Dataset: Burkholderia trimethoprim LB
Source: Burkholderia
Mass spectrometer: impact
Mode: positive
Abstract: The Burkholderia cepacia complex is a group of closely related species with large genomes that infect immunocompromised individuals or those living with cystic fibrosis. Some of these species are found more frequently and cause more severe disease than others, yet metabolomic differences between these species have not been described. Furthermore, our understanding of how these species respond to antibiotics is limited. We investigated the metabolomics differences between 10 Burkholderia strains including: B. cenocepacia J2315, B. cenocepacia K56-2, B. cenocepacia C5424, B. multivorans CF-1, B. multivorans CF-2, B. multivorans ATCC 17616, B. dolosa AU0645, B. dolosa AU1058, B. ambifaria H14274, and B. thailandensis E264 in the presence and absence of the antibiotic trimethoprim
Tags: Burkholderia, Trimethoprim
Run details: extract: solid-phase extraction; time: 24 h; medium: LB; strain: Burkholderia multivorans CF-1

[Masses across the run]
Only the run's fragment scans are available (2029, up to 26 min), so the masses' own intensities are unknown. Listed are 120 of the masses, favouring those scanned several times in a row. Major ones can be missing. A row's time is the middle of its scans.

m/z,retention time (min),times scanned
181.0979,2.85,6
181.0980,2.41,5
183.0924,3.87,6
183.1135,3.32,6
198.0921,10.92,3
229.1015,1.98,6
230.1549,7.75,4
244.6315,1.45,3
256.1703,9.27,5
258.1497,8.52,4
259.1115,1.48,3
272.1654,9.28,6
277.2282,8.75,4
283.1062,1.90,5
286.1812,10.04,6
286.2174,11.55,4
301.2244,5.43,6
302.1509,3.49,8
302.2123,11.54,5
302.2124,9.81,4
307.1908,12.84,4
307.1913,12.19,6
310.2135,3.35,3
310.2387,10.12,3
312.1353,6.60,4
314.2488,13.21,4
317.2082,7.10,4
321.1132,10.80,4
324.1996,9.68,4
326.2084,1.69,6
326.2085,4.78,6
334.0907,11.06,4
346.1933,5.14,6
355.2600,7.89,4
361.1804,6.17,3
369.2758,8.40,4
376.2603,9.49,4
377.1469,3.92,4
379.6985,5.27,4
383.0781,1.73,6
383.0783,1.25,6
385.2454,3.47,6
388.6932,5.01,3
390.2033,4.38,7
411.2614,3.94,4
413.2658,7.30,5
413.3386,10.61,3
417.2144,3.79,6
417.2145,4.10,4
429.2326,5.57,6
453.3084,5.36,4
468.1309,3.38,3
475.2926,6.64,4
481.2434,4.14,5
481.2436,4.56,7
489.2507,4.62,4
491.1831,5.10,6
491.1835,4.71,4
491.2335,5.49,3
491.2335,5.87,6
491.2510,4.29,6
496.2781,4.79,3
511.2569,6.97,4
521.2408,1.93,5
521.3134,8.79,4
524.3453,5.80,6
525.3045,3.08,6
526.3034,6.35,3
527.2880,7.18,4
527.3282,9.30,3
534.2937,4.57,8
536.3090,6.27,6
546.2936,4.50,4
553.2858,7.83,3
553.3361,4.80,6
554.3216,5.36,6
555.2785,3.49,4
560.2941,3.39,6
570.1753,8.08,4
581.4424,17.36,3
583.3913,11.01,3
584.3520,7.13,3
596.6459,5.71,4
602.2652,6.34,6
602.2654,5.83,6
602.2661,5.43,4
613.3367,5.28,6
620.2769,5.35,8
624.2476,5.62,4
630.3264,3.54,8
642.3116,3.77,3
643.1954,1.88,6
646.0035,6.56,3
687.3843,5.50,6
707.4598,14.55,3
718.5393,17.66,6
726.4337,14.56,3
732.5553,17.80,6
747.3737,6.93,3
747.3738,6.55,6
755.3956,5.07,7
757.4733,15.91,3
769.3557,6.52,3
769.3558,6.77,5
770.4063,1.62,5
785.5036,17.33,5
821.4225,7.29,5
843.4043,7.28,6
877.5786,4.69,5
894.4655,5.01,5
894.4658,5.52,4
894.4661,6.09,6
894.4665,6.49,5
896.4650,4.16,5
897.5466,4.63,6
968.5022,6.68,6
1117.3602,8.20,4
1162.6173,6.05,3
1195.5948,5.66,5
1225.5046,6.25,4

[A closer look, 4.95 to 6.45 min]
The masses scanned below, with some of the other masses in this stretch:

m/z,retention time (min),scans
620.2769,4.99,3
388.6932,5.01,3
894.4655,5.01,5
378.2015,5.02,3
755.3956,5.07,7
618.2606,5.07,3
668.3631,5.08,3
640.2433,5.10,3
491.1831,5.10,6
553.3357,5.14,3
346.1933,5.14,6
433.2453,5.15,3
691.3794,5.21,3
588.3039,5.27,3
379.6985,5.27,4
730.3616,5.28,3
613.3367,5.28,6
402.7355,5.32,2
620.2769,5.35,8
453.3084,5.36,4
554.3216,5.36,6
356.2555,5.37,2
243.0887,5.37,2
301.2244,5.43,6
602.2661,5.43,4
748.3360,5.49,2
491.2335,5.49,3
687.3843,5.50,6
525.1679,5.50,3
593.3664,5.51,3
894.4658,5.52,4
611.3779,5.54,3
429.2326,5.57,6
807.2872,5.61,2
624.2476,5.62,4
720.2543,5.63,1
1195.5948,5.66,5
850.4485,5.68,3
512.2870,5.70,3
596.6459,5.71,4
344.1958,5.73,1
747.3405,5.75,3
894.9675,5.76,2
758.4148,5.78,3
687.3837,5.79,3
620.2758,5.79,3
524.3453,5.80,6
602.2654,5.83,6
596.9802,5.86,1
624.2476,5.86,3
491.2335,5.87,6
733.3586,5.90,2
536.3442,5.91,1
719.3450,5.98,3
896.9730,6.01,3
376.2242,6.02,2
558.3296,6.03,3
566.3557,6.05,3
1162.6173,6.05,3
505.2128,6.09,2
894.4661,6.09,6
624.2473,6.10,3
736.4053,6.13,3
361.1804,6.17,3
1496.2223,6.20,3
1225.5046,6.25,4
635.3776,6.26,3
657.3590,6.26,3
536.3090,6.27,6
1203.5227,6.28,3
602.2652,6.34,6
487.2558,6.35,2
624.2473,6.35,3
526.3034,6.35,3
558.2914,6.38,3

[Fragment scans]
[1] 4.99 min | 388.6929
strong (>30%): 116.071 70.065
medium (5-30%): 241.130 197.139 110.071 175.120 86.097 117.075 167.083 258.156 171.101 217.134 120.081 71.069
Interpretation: Low-mass fragments fit 120.081 C8H10N+, 116.071 C5H10NO2+, 110.071 C5H8N3+, 86.097 C5H12N+, 70.065 C4H8N+. Often a marker: 70.065 (proline immonium); isomers are possible.

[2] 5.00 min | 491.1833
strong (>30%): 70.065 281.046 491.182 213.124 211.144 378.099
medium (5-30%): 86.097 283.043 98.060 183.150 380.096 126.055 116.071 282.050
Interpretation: Low-mass fragments fit 126.055 C6H8NO2+, 116.071 C5H10NO2+, 98.060 C5H8NO+, 86.097 C5H12N+, 70.065 C4H8N+. Often a marker: 86.097 (leucine or isoleucine immonium), 70.065 (proline immonium); isomers are possible.

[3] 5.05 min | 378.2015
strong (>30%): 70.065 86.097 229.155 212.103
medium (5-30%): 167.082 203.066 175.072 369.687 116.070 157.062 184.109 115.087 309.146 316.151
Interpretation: Low-mass fragments fit 167.082 C8H11N2O2+, 157.062 C6H9N2O3+, 116.070 C5H10NO2+, 115.087 C5H11N2O+, 86.097 C5H12N+, 70.065 C4H8N+. Often a marker: 86.097 (leucine or isoleucine immonium), 70.065 (proline immonium); isomers are possible.

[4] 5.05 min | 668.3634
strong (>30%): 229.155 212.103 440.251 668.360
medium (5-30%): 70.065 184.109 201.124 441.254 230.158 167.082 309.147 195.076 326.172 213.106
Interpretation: Ion C30H50N7O10+, likely [M+H]+ of C30H49N7O10; structure open. Class: Peptidomimetics.
Peaks:
- 70.065 = C4H8N+
- 167.082 = C8H11N2O2+
- 184.109 = C8H14N3O2+
- 195.076 = C9H11N2O3+
- 201.124 = C9H17N2O3+
- 212.103 = C9H14N3O3+
- 229.155 = C11H21N2O3+
- 326.172 = C15H24N3O5+
- 668.360 = precursor

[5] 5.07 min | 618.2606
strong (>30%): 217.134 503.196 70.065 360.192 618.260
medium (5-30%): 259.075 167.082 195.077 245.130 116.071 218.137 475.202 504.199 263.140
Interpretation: Ion C29H40N5O8S+, likely [M+H]+ of C29H39N5O8S; structure open. Class: Polypeptides.
Peaks:
- 70.065 = C4H8N+
- 116.071 = C5H10NO2+
- 167.082 = C8H11N2O2+
- 195.077 = C9H11N2O3+
- 217.134 = C13H17N2O+
- 245.130 = C14H17N2O2+
- 263.140 = C14H19N2O3+
- 475.202 = C23H31N4O5S+
- 503.196 = C24H31N4O6S+
- 618.260 = precursor
Possible structures for C29H39N5O8S [M+H]+ (probability):
- CS(=O)CCC(NC(=O)C1CCC(=O)N1)C(=O)N1CCCC1C(=O)NC(Cc1ccccc1)C(=O)N1CCCC1C(=O)O (in silico), p=0.12
- none of these, p=0.88

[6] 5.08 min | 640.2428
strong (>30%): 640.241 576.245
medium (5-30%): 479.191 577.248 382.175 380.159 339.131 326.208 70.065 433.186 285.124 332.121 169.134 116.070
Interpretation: Appears at about the same time as scan 5, and together they fit one molecule, C29H39N5O8S, as [M+H]+ there and [M+Na]+ here. The ion is then C29H39N5NaO8S+.
Peaks:
- 70.065 = C4H8N+
- 116.070 = C5H10NO2+
- 169.134 = C9H17N2O+
- 326.208 = C16H28N3O4+
- 332.121 = C11H18N5O7+
- 576.245 = C28H35N5NaO7+ (CH4OS lost)
- 640.241 = precursor

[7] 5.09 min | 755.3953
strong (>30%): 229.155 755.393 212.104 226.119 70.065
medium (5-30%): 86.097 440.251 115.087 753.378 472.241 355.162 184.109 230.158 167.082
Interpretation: Ion C33H55N8O12+, likely [M+H]+ of C33H54N8O12; structure open.
Peaks:
- 70.065 = C4H8N+
- 86.097 = C5H12N+
- 115.087 = C5H11N2O+
- 167.082 = C8H11N2O2+
- 184.109 = C8H14N3O2+
- 212.104 = C9H14N3O3+
- 226.119 = C10H16N3O3+
- 229.155 = C11H21N2O3+
- 755.393 = precursor

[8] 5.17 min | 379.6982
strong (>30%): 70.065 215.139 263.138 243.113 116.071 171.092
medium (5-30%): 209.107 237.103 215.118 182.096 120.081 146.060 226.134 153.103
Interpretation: Low-mass fragments fit 171.092 C11H11N2+, 153.103 C8H13N2O+, 146.060 C9H8NO+, 120.081 C8H10N+, 116.071 C5H10NO2+, 70.065 C4H8N+. Often a marker: 120.081 (phenylalanine immonium), 70.065 (proline immonium); isomers are possible.

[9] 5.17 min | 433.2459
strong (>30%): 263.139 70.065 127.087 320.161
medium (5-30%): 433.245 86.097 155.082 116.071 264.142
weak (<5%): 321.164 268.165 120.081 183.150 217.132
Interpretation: Ion C22H33N4O5+, likely [M+H]+ of C22H32N4O5; structure open. Class: Polypeptides. A better scan would help confirm this.
Peaks:
- 70.065 = C4H8N+
- 86.097 = C5H12N+
- 116.071 = C5H10NO2+
- 127.087 = C6H11N2O+
- 155.082 = C7H11N2O2+
- 263.139 = C14H19N2O3+
- 320.161 = C16H22N3O4+
- 433.245 = precursor
Possible structures for C22H32N4O5 [M+H]+ (probability):
- CC(C)CC(N)C(=O)NCC(=O)N1CCCC1C(=O)NC(Cc1ccccc1)C(=O)O (in silico), p=0.08
- CCC(C)C(N)C(=O)NCC(=O)N1CCCC1C(=O)NC(Cc1ccccc1)C(=O)O (in silico), p=0.04
- none of these, p=0.88

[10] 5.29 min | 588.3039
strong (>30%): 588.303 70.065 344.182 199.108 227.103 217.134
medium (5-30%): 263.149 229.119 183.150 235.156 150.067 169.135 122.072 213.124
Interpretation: Ion C29H42N5O8+, likely [M+H]+ of C29H41N5O8; structure open. Class: Polypeptides.
Peaks:
- 70.065 = C4H8N+
- 122.072 = C6H8N3+
- 150.067 = C7H8N3O+
- 169.135 = C9H17N2O+
- 183.150 = C10H19N2O+
- 199.108 = C9H15N2O3+
- 213.124 = C10H17N2O3+
- 217.134 = C13H17N2O+
- 227.103 = C10H15N2O4+
- 229.119 = C10H17N2O4+
- 235.156 = C12H19N4O+
- 263.149 = C12H23O6+
- 344.182 = C15H26N3O6+
- 588.303 = precursor
Possible structures for C29H41N5O8 [M+H]+ (probability):
- CC(C)C(NC(=O)C(CCC(=O)O)NC(=O)C1CCCN1C(=O)C(Cc1ccccc1)NC(=O)C1CCCN1)C(=O)O (in silico), p=0.17
- CC(C)C(NC(=O)C(CCC(=O)O)NC(=O)C1CCCN1C(=O)C1CCCN1C(=O)C(N)Cc1ccccc1)C(=O)O (in silico), p=0.05
- none of these, p=0.78

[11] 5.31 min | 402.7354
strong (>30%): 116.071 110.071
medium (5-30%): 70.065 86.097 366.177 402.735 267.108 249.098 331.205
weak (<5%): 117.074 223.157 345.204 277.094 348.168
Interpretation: Low-mass fragments fit 116.071 C5H10NO2+, 110.071 C5H8N3+, 86.097 C5H12N+, 70.065 C4H8N+. Often a marker: 110.071 (histidine immonium), 70.065 (proline immonium); isomers are possible.

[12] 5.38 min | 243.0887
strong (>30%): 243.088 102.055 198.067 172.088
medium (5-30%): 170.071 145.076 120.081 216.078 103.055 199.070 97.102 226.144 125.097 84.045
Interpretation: Tentatively lumichrome, Cc1cc2nc3[nH]c(=O)[nH]c(=O)c3nc2cc1C (C12H10N4O2, [M+H]+).

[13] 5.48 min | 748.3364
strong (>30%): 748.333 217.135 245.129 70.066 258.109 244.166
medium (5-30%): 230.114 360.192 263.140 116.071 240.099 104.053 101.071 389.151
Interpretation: Low-mass fragments fit 116.071 C5H10NO2+, 101.071 C4H9N2O+.

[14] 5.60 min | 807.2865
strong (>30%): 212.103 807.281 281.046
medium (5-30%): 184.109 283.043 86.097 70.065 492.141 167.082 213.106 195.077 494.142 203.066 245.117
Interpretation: Low-mass fragments fit 167.082 C8H11N2O2+, 86.097 C5H12N+, 70.065 C4H8N+. Often a marker: 86.097 (leucine or isoleucine immonium), 70.065 (proline immonium); isomers are possible.

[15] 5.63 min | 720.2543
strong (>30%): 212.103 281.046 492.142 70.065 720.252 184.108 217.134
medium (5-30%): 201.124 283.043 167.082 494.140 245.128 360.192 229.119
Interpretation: Low-mass fragments fit 167.082 C8H11N2O2+, 70.065 C4H8N+. Often a marker: 70.065 (proline immonium); isomers are possible.

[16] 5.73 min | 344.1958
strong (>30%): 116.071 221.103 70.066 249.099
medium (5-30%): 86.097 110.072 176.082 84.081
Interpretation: Low-mass fragments fit 116.071 C5H10NO2+, 110.072 C5H8N3+, 86.097 C5H12N+, 84.081 C5H10N+, 70.066 C4H8N+. Often a marker: 110.072 (histidine immonium), 86.097 (leucine or isoleucine immonium), 70.066 (proline immonium); isomers are possible.

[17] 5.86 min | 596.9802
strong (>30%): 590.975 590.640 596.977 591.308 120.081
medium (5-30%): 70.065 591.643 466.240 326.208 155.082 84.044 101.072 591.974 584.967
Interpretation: Low-mass fragments fit 155.082 C7H11N2O2+, 120.081 C8H10N+, 101.072 C4H9N2O+, 84.044 C4H6NO+, 70.065 C4H8N+. Often a marker: 120.081 (phenylalanine immonium), 70.065 (proline immonium); isomers are possible.

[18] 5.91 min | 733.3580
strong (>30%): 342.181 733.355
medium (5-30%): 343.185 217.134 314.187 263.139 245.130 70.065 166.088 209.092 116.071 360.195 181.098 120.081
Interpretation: Low-mass fragments fit 120.081 C8H10N+, 116.071 C5H10NO2+, 70.065 C4H8N+.

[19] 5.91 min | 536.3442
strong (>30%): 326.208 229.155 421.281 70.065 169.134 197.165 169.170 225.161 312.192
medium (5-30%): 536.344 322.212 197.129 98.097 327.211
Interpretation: Ion formula probably C27H46N5O6+.
Peaks:
- 70.065 = C4H8N+
- 98.097 = C6H12N+
- 169.134 = C9H17N2O+
- 169.170 = C10H21N2+
- 197.129 = C10H17N2O2+
- 197.165 = C11H21N2O+
- 225.161 = C12H21N2O2+
- 229.155 = C11H21N2O3+
- 312.192 = C15H26N3O4+
- 322.212 = C17H28N3O3+
- 326.208 = C16H28N3O4+
- 421.281 = C22H37N4O4+
- 536.344 = precursor

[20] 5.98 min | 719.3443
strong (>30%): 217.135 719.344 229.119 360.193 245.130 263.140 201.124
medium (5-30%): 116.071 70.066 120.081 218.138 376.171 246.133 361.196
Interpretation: Ion C34H51N6O9S+, likely [M+H]+ of C34H50N6O9S; structure open.
Peaks:
- 70.066 = C4H8N+
- 116.071 = C5H10NO2+
- 120.081 = C8H10N+
- 201.124 = C9H17N2O3+
- 217.135 = C13H17N2O+
- 229.119 = C10H17N2O4+
- 245.130 = C14H17N2O2+
- 263.140 = C14H19N2O3+
- 719.344 = precursor

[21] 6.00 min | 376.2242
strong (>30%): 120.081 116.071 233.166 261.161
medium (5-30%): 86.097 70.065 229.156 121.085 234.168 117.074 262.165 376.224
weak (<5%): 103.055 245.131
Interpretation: Tentatively Leu-Phe-Pro, CC(C)CC(N)C(=O)NC(Cc1ccccc1)C(=O)N1CCCC1C(=O)O or a related isomer (C20H29N3O4, [M+H]+).
Peaks:
- 70.065 = C4H8N+
- 86.097 = C5H12N+
- 116.071 = C5H10NO2+
- 120.081 = C8H10N+
- 233.166 = C14H21N2O+
- 261.161 = C15H21N2O2+
- 376.224 = precursor
Possible structures for C20H29N3O4 [M+H]+ (probability):
- Leu-Phe-Pro, CC(C)CC(N)C(=O)NC(Cc1ccccc1)C(=O)N1CCCC1C(=O)O, p=0.25
- Ile-Phe-Pro, CCC(C)C(N)C(=O)NC(Cc1ccccc1)C(=O)N1CCCC1C(=O)O, p=0.09
- Phe-Leu-Pro, CC(C)CC(NC(=O)C(N)Cc1ccccc1)C(=O)N1CCCC1C(=O)O, p=0.04
- Phe-Ile-Pro, CCC(C)C(NC(=O)C(N)Cc1ccccc1)C(=O)N1CCCC1C(=O)O, p=0.04
- none of these, p=0.58

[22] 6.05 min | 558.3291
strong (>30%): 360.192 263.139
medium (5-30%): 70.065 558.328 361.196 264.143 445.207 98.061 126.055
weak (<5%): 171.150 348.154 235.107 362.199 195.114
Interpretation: [M+H]+ of C29H43N5O6; probably CC(C)C(N)C(=O)NC(C(=O)N1CCCC1C(=O)N1CCCC1C(=O)NC(Cc1ccccc1)C(=O)O)C(C)C or a near isomer. Class: Polypeptides.
Peaks:
- 70.065 = C4H8N+
- 98.061 = C5H8NO+
- 126.055 = C6H8NO2+
- 171.150 = C9H19N2O+
- 263.139 = C14H19N2O3+
- 360.192 = C19H26N3O4+
- 558.328 = precursor

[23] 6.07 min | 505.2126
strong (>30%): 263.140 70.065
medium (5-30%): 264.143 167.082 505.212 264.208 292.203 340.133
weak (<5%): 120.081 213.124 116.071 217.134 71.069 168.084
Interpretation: Ion C24H33N4O6S+, likely [M+H]+ of C24H32N4O6S; structure open.
Peaks:
- 70.065 = C4H8N+
- 167.082 = C8H11N2O2+
- 263.140 = C14H19N2O3+
- 264.208 = C15H26N3O+
- 292.203 = C16H26N3O2+
- 340.133 = C15H22N3O4S+
- 505.212 = precursor
Possible structures for C24H32N4O6S [M+H]+ (probability):
- CSCCC(NC(=O)C1CCC(=O)N1)C(=O)N1CCCC1C(=O)NC(Cc1ccccc1)C(=O)O (in silico), p=0.20
- none of these, p=0.80

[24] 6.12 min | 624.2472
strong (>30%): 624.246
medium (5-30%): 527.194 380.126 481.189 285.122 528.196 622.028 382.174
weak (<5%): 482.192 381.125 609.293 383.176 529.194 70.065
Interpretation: Ion C29H39N5NaO7S+, likely [M+Na]+ of C29H39N5O7S; structure open.
Peaks:
- 70.065 = C4H8N+
- 285.122 = C14H18N2NaO3+
- 481.189 = C23H30N4NaO4S+
- 527.194 = C24H32N4NaO6S+ (C5H7NO lost)
- 624.246 = precursor
Possible structures for C29H39N5O7S [M+Na]+ (probability):
- CSCCC(NC(=O)C1CCC(=O)N1)C(=O)N1CCCC1C(=O)NC(Cc1ccccc1)C(=O)N1CCCC1C(=O)O (in silico), p=0.15
- none of these, p=0.85

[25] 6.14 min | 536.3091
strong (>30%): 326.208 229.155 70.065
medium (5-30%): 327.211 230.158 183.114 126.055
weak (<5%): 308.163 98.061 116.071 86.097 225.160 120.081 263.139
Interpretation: Ion C26H42N5O7+, likely [M+H]+ of C26H41N5O7; structure open. Class: Polypeptides.
Peaks:
- 70.065 = C4H8N+
- 126.055 = C6H8NO2+
- 183.114 = C9H15N2O2+
- 229.155 = C11H21N2O3+
- 326.208 = C16H28N3O4+
Possible structures for C26H41N5O7 [M+H]+ (probability):
- CC(C)CC(NC(=O)C1CCCN1C(=O)C1CCCN1C(=O)C(NC(=O)C1CCC(=O)N1)C(C)C)C(=O)O (in silico), p=0.08
- CCC(C)C(NC(=O)C1CCCN1C(=O)C1CCCN1C(=O)C(NC(=O)C1CCC(=O)N1)C(C)C)C(=O)O (in silico), p=0.05
- none of these, p=0.87

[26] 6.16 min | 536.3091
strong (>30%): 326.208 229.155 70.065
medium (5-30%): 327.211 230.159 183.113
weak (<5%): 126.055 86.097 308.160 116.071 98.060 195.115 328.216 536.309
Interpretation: Ion C26H42N5O7+, likely [M+H]+ of C26H41N5O7; structure open. Class: Polypeptides.
Peaks:
- 70.065 = C4H8N+
- 86.097 = C5H12N+
- 126.055 = C6H8NO2+
- 183.113 = C9H15N2O2+
- 229.155 = C11H21N2O3+
- 326.208 = C16H28N3O4+
- 536.309 = precursor
Possible structures for C26H41N5O7 [M+H]+ (probability):
- CC(C)CC(NC(=O)C1CCCN1C(=O)C1CCCN1C(=O)C(NC(=O)C1CCC(=O)N1)C(C)C)C(=O)O (in silico), p=0.08
- CCC(C)C(NC(=O)C1CCCN1C(=O)C1CCCN1C(=O)C(NC(=O)C1CCC(=O)N1)C(C)C)C(=O)O (in silico), p=0.05
- none of these, p=0.87

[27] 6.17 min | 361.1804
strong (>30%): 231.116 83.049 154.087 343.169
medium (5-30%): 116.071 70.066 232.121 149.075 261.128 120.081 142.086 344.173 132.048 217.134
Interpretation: Ion C16H29N2O5S+, likely [M+H]+ of C16H28N2O5S; structure open. Class: Fatty Acyls.
Peaks:
- 70.066 = C4H8N+
- 83.049 = C5H7O+
- 116.071 = C5H10NO2+
- 120.081 = C8H10N+
- 132.048 = C5H10NOS+
- 142.086 = C7H12NO2+
- 149.075 = C5H13N2OS+
- 154.087 = C8H12NO2+
- 217.134 = C13H17N2O+
- 231.116 = C10H19N2O2S+
- 261.128 = C11H21N2O3S+
- 343.169 = C16H27N2O4S+ (H2O lost)

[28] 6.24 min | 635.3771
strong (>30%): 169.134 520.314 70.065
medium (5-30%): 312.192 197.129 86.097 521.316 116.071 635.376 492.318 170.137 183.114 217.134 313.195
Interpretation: Ion C31H51N6O8+, likely [M+H]+ of C31H50N6O8; structure open. Class: Polypeptides.
Peaks:
- 70.065 = C4H8N+
- 86.097 = C5H12N+
- 116.071 = C5H10NO2+
- 169.134 = C9H17N2O+
- 183.114 = C9H15N2O2+
- 197.129 = C10H17N2O2+
- 217.134 = C13H17N2O+
- 312.192 = C15H26N3O4+
- 492.318 = C25H42N5O5+
- 520.314 = C26H42N5O6+
- 635.376 = precursor

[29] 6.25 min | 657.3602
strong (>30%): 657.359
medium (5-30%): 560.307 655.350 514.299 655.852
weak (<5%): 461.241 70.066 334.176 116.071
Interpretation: Elutes with scan 28, and the two masses fit one molecule, C31H50N6O8, as [M+H]+ there and [M+Na]+ here. So this ion is probably C31H50N6NaO8+.
Peaks:
- 70.066 = C4H8N+
- 116.071 = C5H10NO2+
- 560.307 = C26H43N5NaO7+ (C5H7NO lost)
- 657.359 = precursor

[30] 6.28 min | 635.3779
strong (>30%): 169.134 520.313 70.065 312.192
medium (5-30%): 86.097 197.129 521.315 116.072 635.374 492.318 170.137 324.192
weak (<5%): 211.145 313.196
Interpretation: Ion C31H51N6O8+, likely [M+H]+ of C31H50N6O8; structure open. Class: Polypeptides.
Peaks:
- 70.065 = C4H8N+
- 86.097 = C5H12N+
- 116.072 = C5H10NO2+
- 169.134 = C9H17N2O+
- 197.129 = C10H17N2O2+
- 211.145 = C11H19N2O2+
- 312.192 = C15H26N3O4+
- 324.192 = C16H26N3O4+
- 492.318 = C25H42N5O5+
- 520.313 = C26H42N5O6+
- 635.374 = precursor

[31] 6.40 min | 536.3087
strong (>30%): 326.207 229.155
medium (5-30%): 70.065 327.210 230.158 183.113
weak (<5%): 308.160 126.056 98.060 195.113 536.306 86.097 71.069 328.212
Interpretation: Ion C26H42N5O7+, likely [M+H]+ of C26H41N5O7; structure open. Class: Polypeptides.
Peaks:
- 70.065 = C4H8N+
- 126.056 = C6H8NO2+
- 183.113 = C9H15N2O2+
- 229.155 = C11H21N2O3+
- 308.160 = C15H22N3O4+
- 326.207 = C16H28N3O4+
- 536.306 = precursor
Possible structures for C26H41N5O7 [M+H]+ (probability):
- CC(C)CC(NC(=O)C1CCCN1C(=O)C1CCCN1C(=O)C(NC(=O)C1CCC(=O)N1)C(C)C)C(=O)O (in silico), p=0.08
- CCC(C)C(NC(=O)C1CCCN1C(=O)C1CCCN1C(=O)C(NC(=O)C1CCC(=O)N1)C(C)C)C(=O)O (in silico), p=0.05
- none of these, p=0.87

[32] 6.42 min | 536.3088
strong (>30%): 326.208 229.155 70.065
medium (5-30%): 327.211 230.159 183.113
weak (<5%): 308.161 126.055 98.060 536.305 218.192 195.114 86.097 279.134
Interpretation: Ion C26H42N5O7+, likely [M+H]+ of C26H41N5O7; structure open. Class: Polypeptides.
Peaks:
- 70.065 = C4H8N+
- 126.055 = C6H8NO2+
- 183.113 = C9H15N2O2+
- 229.155 = C11H21N2O3+
- 308.161 = C15H22N3O4+
- 326.208 = C16H28N3O4+
- 536.305 = precursor
Possible structures for C26H41N5O7 [M+H]+ (probability):
- CC(C)CC(NC(=O)C1CCCN1C(=O)C1CCCN1C(=O)C(NC(=O)C1CCC(=O)N1)C(C)C)C(=O)O (in silico), p=0.08
- CCC(C)C(NC(=O)C1CCCN1C(=O)C1CCCN1C(=O)C(NC(=O)C1CCC(=O)N1)C(C)C)C(=O)O (in silico), p=0.05
- none of these, p=0.87

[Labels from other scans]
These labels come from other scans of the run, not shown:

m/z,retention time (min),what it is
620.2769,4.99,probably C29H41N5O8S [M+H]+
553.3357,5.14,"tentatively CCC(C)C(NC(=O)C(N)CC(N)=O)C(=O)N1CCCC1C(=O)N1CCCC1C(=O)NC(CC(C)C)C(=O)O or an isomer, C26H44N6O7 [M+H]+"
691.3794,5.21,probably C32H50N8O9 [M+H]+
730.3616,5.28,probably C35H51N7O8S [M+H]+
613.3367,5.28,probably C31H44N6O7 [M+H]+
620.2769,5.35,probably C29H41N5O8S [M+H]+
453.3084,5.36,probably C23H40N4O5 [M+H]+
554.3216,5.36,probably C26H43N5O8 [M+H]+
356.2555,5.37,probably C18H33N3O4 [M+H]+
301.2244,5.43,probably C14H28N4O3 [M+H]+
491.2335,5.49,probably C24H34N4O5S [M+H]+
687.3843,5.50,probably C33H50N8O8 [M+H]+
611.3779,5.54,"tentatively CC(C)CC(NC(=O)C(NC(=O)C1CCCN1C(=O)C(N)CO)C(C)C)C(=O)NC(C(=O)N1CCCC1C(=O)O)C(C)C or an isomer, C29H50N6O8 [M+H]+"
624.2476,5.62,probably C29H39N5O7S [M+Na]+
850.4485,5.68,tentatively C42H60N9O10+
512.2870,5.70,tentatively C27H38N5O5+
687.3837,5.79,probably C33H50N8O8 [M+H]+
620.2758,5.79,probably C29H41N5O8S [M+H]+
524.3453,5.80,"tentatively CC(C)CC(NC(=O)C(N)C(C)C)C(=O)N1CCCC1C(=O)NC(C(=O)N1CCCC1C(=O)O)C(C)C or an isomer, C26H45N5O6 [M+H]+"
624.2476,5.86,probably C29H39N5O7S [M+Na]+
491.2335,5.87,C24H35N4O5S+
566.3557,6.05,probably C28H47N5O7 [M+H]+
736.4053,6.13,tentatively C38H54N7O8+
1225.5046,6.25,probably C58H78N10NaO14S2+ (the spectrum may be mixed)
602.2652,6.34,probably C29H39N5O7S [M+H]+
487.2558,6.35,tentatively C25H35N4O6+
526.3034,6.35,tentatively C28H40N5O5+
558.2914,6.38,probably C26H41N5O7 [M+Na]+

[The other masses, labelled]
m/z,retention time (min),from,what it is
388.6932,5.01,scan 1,unknown
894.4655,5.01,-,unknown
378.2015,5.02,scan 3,unknown
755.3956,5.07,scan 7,probably C33H54N8O12 [M+H]+
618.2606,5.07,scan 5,probably C29H39N5O8S [M+H]+
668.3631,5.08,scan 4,probably C30H49N7O10 [M+H]+
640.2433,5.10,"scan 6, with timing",probably [M+Na]+ of the molecule that gives 618.2606 (C29H39N5O8S)
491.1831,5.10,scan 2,unknown
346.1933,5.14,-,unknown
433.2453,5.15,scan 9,probably C22H32N4O5 [M+H]+
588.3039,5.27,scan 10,probably C29H41N5O8 [M+H]+
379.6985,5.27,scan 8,unknown
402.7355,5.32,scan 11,unknown
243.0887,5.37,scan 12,"tentatively lumichrome, C12H10N4O2 [M+H]+"
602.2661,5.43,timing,probably [M+H-H2O]+ of the molecule that gives 620.2769 (C29H41N5O8S)
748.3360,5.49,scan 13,unknown
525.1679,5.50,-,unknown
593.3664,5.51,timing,probably [M+H-H2O]+ of the molecule that gives 611.3779 (C29H50N6O8)
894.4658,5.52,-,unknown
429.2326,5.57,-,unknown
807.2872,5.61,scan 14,unknown
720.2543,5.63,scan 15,unknown
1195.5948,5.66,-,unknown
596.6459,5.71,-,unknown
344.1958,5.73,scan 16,unknown
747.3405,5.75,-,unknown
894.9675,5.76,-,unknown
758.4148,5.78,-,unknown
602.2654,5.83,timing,probably [M+H-H2O]+ of the molecule that gives 620.2758 (C29H41N5O8S)
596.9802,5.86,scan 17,unknown
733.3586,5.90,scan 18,unknown
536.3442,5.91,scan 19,tentatively C27H46N5O6+
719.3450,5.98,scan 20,probably C34H50N6O9S [M+H]+
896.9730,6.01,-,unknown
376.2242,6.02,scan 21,"tentatively Leu-Phe-Pro or an isomer, C20H29N3O4 [M+H]+"
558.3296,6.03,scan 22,"likely CC(C)C(N)C(=O)NC(C(=O)N1CCCC1C(=O)N1CCCC1C(=O)NC(Cc1ccccc1)C(=O)O)C(C)C or an isomer, C29H43N5O6 [M+H]+"
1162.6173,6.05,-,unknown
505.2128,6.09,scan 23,probably C24H32N4O6S [M+H]+
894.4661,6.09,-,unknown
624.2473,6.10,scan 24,probably C29H39N5O7S [M+Na]+
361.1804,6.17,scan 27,probably C16H28N2O5S [M+H]+
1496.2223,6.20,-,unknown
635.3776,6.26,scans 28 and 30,probably C31H50N6O8 [M+H]+
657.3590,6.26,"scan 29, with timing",probably [M+Na]+ of the molecule that gives 635.3776 (C31H50N6O8)
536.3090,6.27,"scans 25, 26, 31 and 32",probably C26H41N5O7 [M+H]+
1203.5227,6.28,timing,probably [2M+H]+ of the molecule that gives 602.2652 (C29H39N5O7S)
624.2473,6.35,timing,probably [M+Na]+ of the molecule that gives 602.2652 (C29H39N5O7S)

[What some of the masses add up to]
- At 5.07 min, 2 masses probably come from one molecule, C29H39N5O8S: 618.2606 [M+H]+ and 640.2433 [M+Na]+.
- At 5.35 min, 2 masses probably come from one molecule, C29H41N5O8S: 620.2769 [M+H]+ and 602.2661 [M+H-H2O]+.
- At 5.54 min, 2 masses probably come from one molecule, tentatively CC(C)CC(NC(=O)C(NC(=O)C1CCCN1C(=O)C(N)CO)C(C)C)C(=O)NC(C(=O)N1CCCC1C(=O)O)C(C)C or an isomer (C29H50N6O8): 611.3779 [M+H]+ and 593.3664 [M+H-H2O]+.
- At 5.79 min, 2 masses probably come from one molecule, C29H41N5O8S: 620.2758 [M+H]+ and 602.2654 [M+H-H2O]+.
- At 6.26 min, 2 masses probably come from one molecule, C31H50N6O8: 635.3776 [M+H]+ and 657.3590 [M+Na]+.
- At 6.34 min, 3 masses probably come from one molecule, C29H39N5O7S: 602.2652 [M+H]+, 624.2473 [M+Na]+ and 1203.5227 [2M+H]+.